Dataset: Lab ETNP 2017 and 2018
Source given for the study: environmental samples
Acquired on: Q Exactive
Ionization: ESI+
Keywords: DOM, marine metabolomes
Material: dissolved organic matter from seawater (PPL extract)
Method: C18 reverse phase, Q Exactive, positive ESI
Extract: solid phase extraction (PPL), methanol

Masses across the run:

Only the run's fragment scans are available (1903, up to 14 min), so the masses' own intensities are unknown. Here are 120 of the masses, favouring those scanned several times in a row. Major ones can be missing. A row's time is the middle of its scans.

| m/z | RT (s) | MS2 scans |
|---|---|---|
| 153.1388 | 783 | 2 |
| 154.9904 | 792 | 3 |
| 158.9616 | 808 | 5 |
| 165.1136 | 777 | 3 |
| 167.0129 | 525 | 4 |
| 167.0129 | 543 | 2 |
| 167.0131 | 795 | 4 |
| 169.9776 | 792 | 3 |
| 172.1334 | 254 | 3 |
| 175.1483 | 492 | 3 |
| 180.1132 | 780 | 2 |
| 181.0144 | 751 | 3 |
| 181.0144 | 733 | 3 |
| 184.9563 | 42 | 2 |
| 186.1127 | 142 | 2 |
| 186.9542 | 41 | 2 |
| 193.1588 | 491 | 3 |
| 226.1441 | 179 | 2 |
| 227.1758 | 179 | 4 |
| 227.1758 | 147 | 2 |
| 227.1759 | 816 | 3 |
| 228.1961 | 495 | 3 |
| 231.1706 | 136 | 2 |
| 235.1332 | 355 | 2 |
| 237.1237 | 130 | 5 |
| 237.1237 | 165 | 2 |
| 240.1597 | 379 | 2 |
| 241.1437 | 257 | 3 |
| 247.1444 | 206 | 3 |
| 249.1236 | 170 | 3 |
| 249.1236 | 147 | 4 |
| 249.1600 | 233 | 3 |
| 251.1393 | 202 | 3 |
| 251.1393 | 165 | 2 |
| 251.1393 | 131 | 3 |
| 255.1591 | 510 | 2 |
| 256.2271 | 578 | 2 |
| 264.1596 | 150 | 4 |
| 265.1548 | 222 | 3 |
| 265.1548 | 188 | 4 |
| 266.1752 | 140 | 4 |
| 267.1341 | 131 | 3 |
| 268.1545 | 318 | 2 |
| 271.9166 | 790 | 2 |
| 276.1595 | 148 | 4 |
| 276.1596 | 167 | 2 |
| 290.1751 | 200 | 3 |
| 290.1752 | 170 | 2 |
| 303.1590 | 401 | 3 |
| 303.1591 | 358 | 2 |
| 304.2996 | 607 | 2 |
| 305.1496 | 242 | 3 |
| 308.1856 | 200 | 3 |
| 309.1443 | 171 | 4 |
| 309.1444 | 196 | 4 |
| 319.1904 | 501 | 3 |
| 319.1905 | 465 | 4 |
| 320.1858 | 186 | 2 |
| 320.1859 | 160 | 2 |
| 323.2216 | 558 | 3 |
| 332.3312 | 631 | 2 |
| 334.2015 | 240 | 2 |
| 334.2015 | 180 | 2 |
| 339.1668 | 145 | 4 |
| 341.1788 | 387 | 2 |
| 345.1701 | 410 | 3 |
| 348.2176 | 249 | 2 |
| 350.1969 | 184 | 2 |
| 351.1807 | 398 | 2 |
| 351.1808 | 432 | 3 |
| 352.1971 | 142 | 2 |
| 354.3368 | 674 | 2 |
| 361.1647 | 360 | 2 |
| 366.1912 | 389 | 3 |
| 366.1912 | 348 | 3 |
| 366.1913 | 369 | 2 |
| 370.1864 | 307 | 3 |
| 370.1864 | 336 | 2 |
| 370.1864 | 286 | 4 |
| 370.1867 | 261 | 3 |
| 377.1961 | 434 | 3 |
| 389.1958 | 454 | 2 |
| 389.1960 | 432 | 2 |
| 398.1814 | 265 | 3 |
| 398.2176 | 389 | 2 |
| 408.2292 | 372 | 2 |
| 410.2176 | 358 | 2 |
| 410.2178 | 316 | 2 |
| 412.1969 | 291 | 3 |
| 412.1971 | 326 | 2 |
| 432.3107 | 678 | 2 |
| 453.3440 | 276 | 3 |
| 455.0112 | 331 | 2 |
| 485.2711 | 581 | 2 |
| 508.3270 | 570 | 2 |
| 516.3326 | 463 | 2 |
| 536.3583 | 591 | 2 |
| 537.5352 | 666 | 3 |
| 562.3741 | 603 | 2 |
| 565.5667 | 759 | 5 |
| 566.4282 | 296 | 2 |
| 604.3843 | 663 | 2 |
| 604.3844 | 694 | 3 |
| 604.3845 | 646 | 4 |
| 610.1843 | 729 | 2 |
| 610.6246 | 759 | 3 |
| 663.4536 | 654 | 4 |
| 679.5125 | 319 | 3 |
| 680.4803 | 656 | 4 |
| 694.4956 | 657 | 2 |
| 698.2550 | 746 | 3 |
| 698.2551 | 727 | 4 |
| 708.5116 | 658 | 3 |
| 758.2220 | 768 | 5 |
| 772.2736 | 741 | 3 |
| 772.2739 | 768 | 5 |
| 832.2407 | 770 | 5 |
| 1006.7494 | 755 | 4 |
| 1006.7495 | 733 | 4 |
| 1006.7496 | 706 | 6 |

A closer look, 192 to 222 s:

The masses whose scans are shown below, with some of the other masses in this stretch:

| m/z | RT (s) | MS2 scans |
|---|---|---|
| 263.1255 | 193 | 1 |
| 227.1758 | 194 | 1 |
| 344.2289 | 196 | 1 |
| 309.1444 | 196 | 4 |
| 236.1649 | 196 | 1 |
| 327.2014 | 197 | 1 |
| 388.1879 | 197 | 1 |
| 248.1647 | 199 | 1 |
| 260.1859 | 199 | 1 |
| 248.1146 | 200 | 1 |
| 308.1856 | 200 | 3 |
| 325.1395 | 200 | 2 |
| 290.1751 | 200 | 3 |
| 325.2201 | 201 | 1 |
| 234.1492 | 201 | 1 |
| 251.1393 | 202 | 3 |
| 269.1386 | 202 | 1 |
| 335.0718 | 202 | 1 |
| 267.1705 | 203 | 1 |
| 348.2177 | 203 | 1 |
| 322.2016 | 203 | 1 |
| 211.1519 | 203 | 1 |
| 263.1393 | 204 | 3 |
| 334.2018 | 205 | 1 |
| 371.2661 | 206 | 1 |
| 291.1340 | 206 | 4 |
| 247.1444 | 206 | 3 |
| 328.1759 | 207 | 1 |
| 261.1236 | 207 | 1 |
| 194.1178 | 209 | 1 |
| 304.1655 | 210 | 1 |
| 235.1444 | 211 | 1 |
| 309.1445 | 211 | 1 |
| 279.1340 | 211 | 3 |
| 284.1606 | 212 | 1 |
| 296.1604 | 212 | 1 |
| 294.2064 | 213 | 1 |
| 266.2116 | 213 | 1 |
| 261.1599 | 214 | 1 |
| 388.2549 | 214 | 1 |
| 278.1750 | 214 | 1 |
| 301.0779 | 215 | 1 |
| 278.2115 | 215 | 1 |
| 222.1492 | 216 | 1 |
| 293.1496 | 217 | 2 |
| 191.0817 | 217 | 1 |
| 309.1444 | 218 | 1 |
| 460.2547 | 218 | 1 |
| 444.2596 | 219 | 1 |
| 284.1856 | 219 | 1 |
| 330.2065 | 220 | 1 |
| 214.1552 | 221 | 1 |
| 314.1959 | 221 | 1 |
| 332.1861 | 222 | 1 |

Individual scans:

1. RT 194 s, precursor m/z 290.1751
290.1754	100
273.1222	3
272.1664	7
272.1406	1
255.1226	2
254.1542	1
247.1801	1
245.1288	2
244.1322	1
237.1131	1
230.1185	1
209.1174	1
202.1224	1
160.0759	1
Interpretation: Composition C17H24NO3+; not identified further.

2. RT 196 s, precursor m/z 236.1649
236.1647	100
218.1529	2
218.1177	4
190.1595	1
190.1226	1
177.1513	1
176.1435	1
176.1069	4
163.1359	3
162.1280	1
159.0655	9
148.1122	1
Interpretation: Tentative composition C14H22NO2+.

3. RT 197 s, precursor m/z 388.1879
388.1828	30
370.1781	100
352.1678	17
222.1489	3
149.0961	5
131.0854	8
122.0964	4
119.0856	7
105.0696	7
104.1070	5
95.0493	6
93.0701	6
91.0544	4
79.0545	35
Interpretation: Neutral losses: H2O to 370.1781, 2 H2O to 352.1678. Tentative formulas, best first: C18H31NO6P+, score 0.69. Top candidate: [M+H]+ of C18H30NO6P. If C18H31NO6P+: assigned ions: 370.1781 C18H29NO5P+, 352.1678 C18H27NO4P+, 149.0961 C10H13O+, 131.0854 C10H11+, 119.0856 C9H11+, 105.0696 C8H9+, 104.1070 C5H14NO+, 95.0493 C6H7O+, 93.0701 C7H9+, 91.0544 C7H7+, 79.0545 C6H7+.

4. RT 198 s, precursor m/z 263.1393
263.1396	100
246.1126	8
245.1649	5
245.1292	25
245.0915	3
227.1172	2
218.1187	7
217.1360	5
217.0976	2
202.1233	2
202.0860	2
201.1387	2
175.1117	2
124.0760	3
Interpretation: Composition C14H19N2O3+; not identified further. This scan alone may not settle the call. Estimated probability 0.97.
Peak assignments:
- 124.0760 C7H10NO+
- 175.1117 C12H15O+
- 201.1387 C13H17N2+
- 202.0860 C12H12NO2+
- 202.1233 C13H16NO+
- 217.0976 C12H13N2O2+
- 227.1172 C14H15N2O+
- 245.1292 C14H17N2O2+
- 246.1126 C14H16NO3+
- 263.1396 precursor

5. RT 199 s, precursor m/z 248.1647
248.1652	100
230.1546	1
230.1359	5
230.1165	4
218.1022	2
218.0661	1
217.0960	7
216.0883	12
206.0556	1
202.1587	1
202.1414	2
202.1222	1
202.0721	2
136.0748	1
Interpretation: Tentative composition C15H22NO2+. The call may need more than this one scan.

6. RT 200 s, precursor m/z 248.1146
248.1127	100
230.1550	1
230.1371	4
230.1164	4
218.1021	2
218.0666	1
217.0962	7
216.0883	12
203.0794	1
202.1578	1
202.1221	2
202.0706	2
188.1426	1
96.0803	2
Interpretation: Neutral losses: CH4O to 216.0883. Fragments with one fitting formula: 96.0803 C6H10N+.

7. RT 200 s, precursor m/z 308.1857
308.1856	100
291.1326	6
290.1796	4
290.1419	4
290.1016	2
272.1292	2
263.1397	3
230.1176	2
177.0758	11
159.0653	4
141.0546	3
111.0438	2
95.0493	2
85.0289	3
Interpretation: Tentative composition C17H26NO4+. This scan alone may not settle the call.

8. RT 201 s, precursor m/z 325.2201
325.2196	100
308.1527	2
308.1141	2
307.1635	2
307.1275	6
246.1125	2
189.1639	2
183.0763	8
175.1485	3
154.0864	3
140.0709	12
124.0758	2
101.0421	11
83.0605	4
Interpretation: Fragments with one fitting formula: 124.0758 C7H10NO+, 83.0605 C4H7N2+.

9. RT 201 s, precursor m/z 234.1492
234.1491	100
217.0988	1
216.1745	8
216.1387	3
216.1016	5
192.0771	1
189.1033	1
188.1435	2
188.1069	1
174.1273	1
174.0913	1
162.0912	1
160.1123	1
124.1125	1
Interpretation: Tentative composition C14H20NO2+.

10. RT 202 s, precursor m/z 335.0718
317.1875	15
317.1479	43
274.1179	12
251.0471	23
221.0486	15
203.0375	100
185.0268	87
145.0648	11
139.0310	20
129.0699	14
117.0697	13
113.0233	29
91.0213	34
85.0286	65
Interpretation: Likely calcium adduct ion: CaC11H21NO6S+. Estimated probability 0.54.

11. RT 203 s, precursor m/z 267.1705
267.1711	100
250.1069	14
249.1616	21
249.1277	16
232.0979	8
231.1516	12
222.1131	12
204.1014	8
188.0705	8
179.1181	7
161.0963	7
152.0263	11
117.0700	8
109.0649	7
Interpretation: Tentative composition C14H23N2O3+. Estimated probability 0.54.
Peak assignments:
- 109.0649 C7H9O+
- 117.0700 C9H9+
- 161.0963 C11H13O+
- 179.1181 C10H15N2O+
- 204.1014 C12H14NO2+
- 222.1131 C12H16NO3+
- 267.1711 precursor

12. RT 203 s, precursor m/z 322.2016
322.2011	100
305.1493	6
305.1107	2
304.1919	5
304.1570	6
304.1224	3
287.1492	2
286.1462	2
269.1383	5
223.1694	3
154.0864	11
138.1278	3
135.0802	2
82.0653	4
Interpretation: Tentative composition C18H28NO4+. Estimated probability 0.72.
Peak assignments:
- 82.0653 C5H8N+
- 135.0802 C9H11O+
- 138.1278 C9H16N+
- 154.0864 C8H12NO2+
- 223.1694 C14H23O2+
- 304.1919 C18H26NO3+
- 322.2011 precursor

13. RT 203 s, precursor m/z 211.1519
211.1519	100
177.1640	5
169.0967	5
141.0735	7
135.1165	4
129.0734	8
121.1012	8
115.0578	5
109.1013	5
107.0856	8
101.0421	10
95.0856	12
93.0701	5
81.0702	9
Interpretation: Neutral losses: H2S to 177.1640. Fragments with one fitting formula: 135.1165 C10H15+, 121.1012 C9H13+, 109.1013 C8H13+, 107.0856 C8H11+, 95.0856 C7H11+, 93.0701 C7H9+, 81.0702 C6H9+.

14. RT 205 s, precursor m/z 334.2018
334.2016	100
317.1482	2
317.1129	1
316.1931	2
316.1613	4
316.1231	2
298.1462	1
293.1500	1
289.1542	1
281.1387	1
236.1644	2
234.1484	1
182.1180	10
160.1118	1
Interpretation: Tentative composition C19H28NO4+. Estimated probability 0.63.
Peak assignments:
- 160.1118 C11H14N+
- 182.1180 C10H16NO2+
- 234.1484 C14H20NO2+
- 236.1644 C14H22NO2+
- 334.2016 precursor

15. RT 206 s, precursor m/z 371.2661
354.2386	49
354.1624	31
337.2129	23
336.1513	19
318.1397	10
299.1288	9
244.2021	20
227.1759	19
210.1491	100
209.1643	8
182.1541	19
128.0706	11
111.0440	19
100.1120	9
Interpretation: Tentatively N'-[6-[(6-amino-6-oxohexanoyl)amino]hexyl]hexanediamide, NC(=O)CCCCC(=O)NCCCCCCNC(=O)CCCCC(N)=O (C18H34N4O4, [M+H]+). This scan alone may not settle the call. Estimated probability 0.67.
Ranked candidates for C18H34N4O4 [M+H]+:
- N'-[6-[(6-amino-6-oxohexanoyl)amino]hexyl]hexanediamide, NC(=O)CCCCC(=O)NCCCCCCNC(=O)CCCCC(N)=O: 67%
- other: 33%
Peak assignments:
- 100.1120 C6H14N+
- 111.0440 C6H7O2+
- 128.0706 C6H10NO2+
- 182.1541 C11H20NO+
- 209.1643 C12H21N2O+
- 210.1491 C12H20NO2+
- 227.1759 C12H23N2O2+
- 244.2021 C12H26N3O2+
- 354.2386 C18H32N3O4+

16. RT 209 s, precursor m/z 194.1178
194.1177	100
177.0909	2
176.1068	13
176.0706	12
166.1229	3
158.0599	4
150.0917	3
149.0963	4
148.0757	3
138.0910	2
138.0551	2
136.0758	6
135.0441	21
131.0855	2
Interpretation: Likely formula C11H15NO2 ([M+H]+, ion C11H16NO2+). Estimated probability 0.71.
Peak assignments:
- 131.0855 C10H11+
- 135.0441 C8H7O2+
- 136.0758 C8H10NO+
- 138.0551 C7H8NO2+
- 138.0910 C8H12NO+
- 148.0757 C9H10NO+
- 149.0963 C10H13O+
- 150.0917 C9H12NO+
- 166.1229 C10H16NO+
- 176.1068 C11H14NO+
- 177.0909 C11H13O2+
- 194.1177 precursor

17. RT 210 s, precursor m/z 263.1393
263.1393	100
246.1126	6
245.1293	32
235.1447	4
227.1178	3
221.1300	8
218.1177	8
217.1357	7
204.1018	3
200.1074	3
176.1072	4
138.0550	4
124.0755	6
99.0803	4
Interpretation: Composition C14H19N2O3+; not identified further. Estimated probability 0.99.
Peak assignments:
- 99.0803 C6H11O+
- 124.0755 C7H10NO+
- 138.0550 C7H8NO2+
- 176.1072 C11H14NO+
- 200.1074 C13H14NO+
- 204.1018 C12H14NO2+
- 218.1177 C13H16NO2+
- 227.1178 C14H15N2O+
- 235.1447 C13H19N2O2+
- 245.1293 C14H17N2O2+
- 246.1126 C14H16NO3+
- 263.1393 precursor

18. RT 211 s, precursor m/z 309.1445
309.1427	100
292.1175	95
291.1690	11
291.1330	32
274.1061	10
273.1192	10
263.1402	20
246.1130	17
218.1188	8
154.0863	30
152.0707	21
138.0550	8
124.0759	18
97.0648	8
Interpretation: Composition C15H21N2O5+; not identified further. Estimated probability 1.00.
Peak assignments:
- 97.0648 C6H9O+
- 124.0759 C7H10NO+
- 138.0550 C7H8NO2+
- 152.0707 C8H10NO2+
- 154.0863 C8H12NO2+
- 246.1130 C14H16NO3+
- 263.1402 C14H19N2O3+
- 274.1061 C15H16NO4+
- 291.1330 C15H19N2O4+
- 292.1175 C15H18NO5+
- 309.1427 precursor

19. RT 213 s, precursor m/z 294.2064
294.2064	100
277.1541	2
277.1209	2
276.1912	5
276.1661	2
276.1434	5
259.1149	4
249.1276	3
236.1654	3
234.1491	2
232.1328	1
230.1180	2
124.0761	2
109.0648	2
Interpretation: Likely formula C17H27NO3 ([M+H]+, ion C17H28NO3+).

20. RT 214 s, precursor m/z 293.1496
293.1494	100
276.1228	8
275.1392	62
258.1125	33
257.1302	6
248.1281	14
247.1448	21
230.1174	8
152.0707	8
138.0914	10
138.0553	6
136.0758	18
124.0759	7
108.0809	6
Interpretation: Composition C15H21N2O4+; not identified further. Estimated probability 0.99.
Ranked candidates for C15H20N2O4 [M+H]+:
- Bripiodionen, CC(C)C1OC(=C2C(=O)C(CC(N)=O)N=C2O)C=CC1C: 9%
- Epiderstatin, CC1CC(C)C(O)=NC1=CC(=O)CC1CC(=O)N=C(O)C1: 9%
- CC1CC(C)C(O)=C(C(=N)CC2CC(=O)NC(=O)C2)C1=O: 3%
- other: 79%
Peak assignments:
- 108.0809 C7H10N+
- 124.0759 C7H10NO+
- 136.0758 C8H10NO+
- 138.0553 C7H8NO2+
- 138.0914 C8H12NO+
- 152.0707 C8H10NO2+
- 230.1174 C14H16NO2+
- 247.1448 C14H19N2O2+
- 248.1281 C14H18NO3+
- 258.1125 C15H16NO3+
- 275.1392 C15H19N2O3+
- 276.1228 C15H18NO4+
- 293.1494 precursor

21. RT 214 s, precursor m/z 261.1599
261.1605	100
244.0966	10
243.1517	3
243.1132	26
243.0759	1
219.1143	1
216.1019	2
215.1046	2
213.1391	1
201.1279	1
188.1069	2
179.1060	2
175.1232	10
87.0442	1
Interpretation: Likely formula C15H20N2O2 ([M+H]+, ion C15H21N2O2+).

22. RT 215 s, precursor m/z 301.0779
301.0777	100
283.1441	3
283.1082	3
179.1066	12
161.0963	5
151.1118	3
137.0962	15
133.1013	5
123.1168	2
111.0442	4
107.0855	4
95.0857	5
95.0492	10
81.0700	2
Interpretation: Fragments with one fitting formula: 137.0962 C9H13O+, 111.0442 C6H7O2+, 107.0855 C8H11+, 95.0857 C7H11+, 95.0492 C6H7O+, 81.0700 C6H9+. Tentative formulas, best first: C13H18ClN2O2S+, score 0.09.

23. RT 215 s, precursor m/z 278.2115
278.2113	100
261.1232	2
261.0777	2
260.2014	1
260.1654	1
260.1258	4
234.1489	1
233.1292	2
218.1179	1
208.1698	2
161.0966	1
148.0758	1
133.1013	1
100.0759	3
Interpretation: Tentative composition C17H28NO2+. This ion alone may not settle the call.

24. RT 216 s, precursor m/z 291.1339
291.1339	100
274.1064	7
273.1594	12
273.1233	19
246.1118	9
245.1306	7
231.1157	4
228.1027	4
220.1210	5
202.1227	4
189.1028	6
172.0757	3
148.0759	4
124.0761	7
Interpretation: Composition C15H19N2O4+; not identified further. Estimated probability 0.98.
Peak assignments:
- 124.0761 C7H10NO+
- 148.0759 C9H10NO+
- 172.0757 C11H10NO+
- 189.1028 C11H13N2O+
- 202.1227 C13H16NO+
- 220.1210 C12H16N2O2+•
- 228.1027 C14H14NO2+
- 246.1118 C14H16NO3+
- 273.1233 C15H17N2O3+
- 274.1064 C15H16NO4+
- 291.1339 precursor

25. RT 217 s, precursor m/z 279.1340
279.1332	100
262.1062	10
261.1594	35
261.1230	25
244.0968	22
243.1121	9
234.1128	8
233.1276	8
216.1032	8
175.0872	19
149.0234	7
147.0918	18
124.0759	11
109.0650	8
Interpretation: Tentative composition C14H19N2O4+. Estimated probability 0.88.
Peak assignments:
- 109.0650 C7H9O+
- 124.0759 C7H10NO+
- 147.0918 C9H11N2+
- 149.0234 C8H5O3+
- 175.0872 C10H11N2O+
- 233.1276 C13H17N2O2+
- 234.1128 C13H16NO3+
- 243.1121 C14H15N2O2+
- 244.0968 C14H14NO3+
- 261.1230 C14H17N2O3+
- 262.1062 C14H16NO4+
- 279.1332 precursor

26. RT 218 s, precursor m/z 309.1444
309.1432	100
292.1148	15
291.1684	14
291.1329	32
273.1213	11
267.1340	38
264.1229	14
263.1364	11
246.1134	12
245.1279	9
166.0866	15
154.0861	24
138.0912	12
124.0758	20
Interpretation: Composition C15H21N2O5+; not identified further. Estimated probability 0.98.
Peak assignments:
- 124.0758 C7H10NO+
- 138.0912 C8H12NO+
- 154.0861 C8H12NO2+
- 166.0866 C9H12NO2+
- 245.1279 C14H17N2O2+
- 246.1134 C14H16NO3+
- 264.1229 C14H18NO4+
- 267.1340 C13H19N2O4+
- 291.1329 C15H19N2O4+
- 309.1432 precursor

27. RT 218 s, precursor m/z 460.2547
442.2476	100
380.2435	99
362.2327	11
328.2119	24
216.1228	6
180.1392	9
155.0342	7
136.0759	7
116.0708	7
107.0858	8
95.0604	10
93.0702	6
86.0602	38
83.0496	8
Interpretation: Tentative composition C22H38NO9+. Estimated probability 0.54.
Peak assignments:
- 83.0496 C5H7O+
- 86.0602 C4H8NO+
- 93.0702 C7H9+
- 107.0858 C8H11+
- 116.0708 C5H10NO2+
- 136.0759 C8H10NO+
- 155.0342 C7H7O4+
- 180.1392 C11H18NO+
- 216.1228 C10H18NO4+
- 328.2119 C17H30NO5+
- 362.2327 C21H32NO4+
- 380.2435 C21H34NO5+

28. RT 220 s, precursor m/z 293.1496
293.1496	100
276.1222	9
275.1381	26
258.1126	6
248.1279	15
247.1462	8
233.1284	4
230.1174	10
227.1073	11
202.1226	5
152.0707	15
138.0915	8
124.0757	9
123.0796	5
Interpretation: Composition C15H21N2O4+; not identified further. Estimated probability 1.00.
Ranked candidates for C15H20N2O4 [M+H]+:
- Bripiodionen, CC(C)C1OC(=C2C(=O)C(CC(N)=O)N=C2O)C=CC1C: 8%
- Epiderstatin, CC1CC(C)C(O)=NC1=CC(=O)CC1CC(=O)N=C(O)C1: 4%
- other: 88%
Peak assignments:
- 123.0796 C8H11O+
- 124.0757 C7H10NO+
- 138.0915 C8H12NO+
- 152.0707 C8H10NO2+
- 202.1226 C13H16NO+
- 230.1174 C14H16NO2+
- 233.1284 C13H17N2O2+
- 248.1279 C14H18NO3+
- 258.1126 C15H16NO3+
- 275.1381 C15H19N2O3+
- 276.1222 C15H18NO4+
- 293.1496 precursor

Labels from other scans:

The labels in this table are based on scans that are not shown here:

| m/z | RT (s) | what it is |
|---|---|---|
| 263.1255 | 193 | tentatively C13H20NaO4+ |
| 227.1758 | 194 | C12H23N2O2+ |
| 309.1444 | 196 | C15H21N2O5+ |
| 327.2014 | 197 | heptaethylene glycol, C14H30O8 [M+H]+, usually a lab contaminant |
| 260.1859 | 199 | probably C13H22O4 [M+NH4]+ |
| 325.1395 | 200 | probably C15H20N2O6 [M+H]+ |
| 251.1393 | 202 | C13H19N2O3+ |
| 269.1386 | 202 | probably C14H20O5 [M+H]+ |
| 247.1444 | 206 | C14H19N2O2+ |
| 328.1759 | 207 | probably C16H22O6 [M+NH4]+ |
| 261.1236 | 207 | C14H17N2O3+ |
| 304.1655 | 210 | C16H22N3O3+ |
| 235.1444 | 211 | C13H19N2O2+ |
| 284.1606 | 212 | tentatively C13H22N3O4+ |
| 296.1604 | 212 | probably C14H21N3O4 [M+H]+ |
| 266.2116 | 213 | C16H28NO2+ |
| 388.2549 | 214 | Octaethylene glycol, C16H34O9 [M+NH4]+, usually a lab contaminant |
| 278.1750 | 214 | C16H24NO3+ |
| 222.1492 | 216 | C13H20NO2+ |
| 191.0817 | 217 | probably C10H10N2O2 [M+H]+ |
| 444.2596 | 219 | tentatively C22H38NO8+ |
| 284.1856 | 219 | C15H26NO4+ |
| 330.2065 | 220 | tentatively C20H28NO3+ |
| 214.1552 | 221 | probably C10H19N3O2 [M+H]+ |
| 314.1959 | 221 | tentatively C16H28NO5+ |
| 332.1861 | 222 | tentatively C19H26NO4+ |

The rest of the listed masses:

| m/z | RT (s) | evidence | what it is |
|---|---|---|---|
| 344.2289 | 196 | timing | probably [M+NH4]+ of the molecule that gives 327.2014 (heptaethylene glycol), usually a lab contaminant |
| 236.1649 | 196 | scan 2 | tentatively C14H22NO2+ |
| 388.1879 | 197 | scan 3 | unknown |
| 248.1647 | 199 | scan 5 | tentatively C15H22NO2+ |
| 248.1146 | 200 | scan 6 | unknown |
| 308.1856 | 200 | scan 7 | tentatively C17H26NO4+ |
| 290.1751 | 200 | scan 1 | probably C17H24NO3+ |
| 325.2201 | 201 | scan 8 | unknown |
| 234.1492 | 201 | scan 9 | tentatively C14H20NO2+ |
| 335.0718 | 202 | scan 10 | probably a calcium adduct ion |
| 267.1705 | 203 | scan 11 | tentatively C14H23N2O3+ |
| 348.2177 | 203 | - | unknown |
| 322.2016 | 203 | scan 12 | tentatively C18H28NO4+ |
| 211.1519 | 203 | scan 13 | unknown |
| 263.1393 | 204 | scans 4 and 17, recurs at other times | probably C14H19N2O3+ (perhaps background, or a peak's tail) |
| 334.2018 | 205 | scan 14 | tentatively C19H28NO4+ |
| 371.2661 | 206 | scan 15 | tentatively N'-[6-[(6-amino-6-oxohexanoyl)amino]hexyl]hexanediamide, C18H34N4O4 [M+H]+, usually a lab contaminant |
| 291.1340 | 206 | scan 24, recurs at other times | C15H19N2O4+ (perhaps background, or a peak's tail) |
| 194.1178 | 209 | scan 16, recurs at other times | probably C11H15NO2 [M+H]+ (perhaps background, or a peak's tail) |
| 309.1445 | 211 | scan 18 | C15H21N2O5+ |
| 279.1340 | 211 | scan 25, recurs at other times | tentatively C14H19N2O4+ (perhaps background, or a peak's tail) |
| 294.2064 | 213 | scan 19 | probably C17H27NO3 [M+H]+ |
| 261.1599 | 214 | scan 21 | probably C15H20N2O2 [M+H]+ |
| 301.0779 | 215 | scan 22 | unknown |
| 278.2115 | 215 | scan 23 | tentatively C17H28NO2+ |
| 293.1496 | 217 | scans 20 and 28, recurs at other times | C15H21N2O4+ (perhaps background, or a peak's tail) |
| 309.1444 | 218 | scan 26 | C15H21N2O5+ |
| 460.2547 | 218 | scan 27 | tentatively C22H38NO9+ |

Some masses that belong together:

- At 197 s, 2 masses probably come from one molecule, heptaethylene glycol (C14H30O8), usually a lab contaminant: 327.2014 [M+H]+ and 344.2289 [M+NH4]+.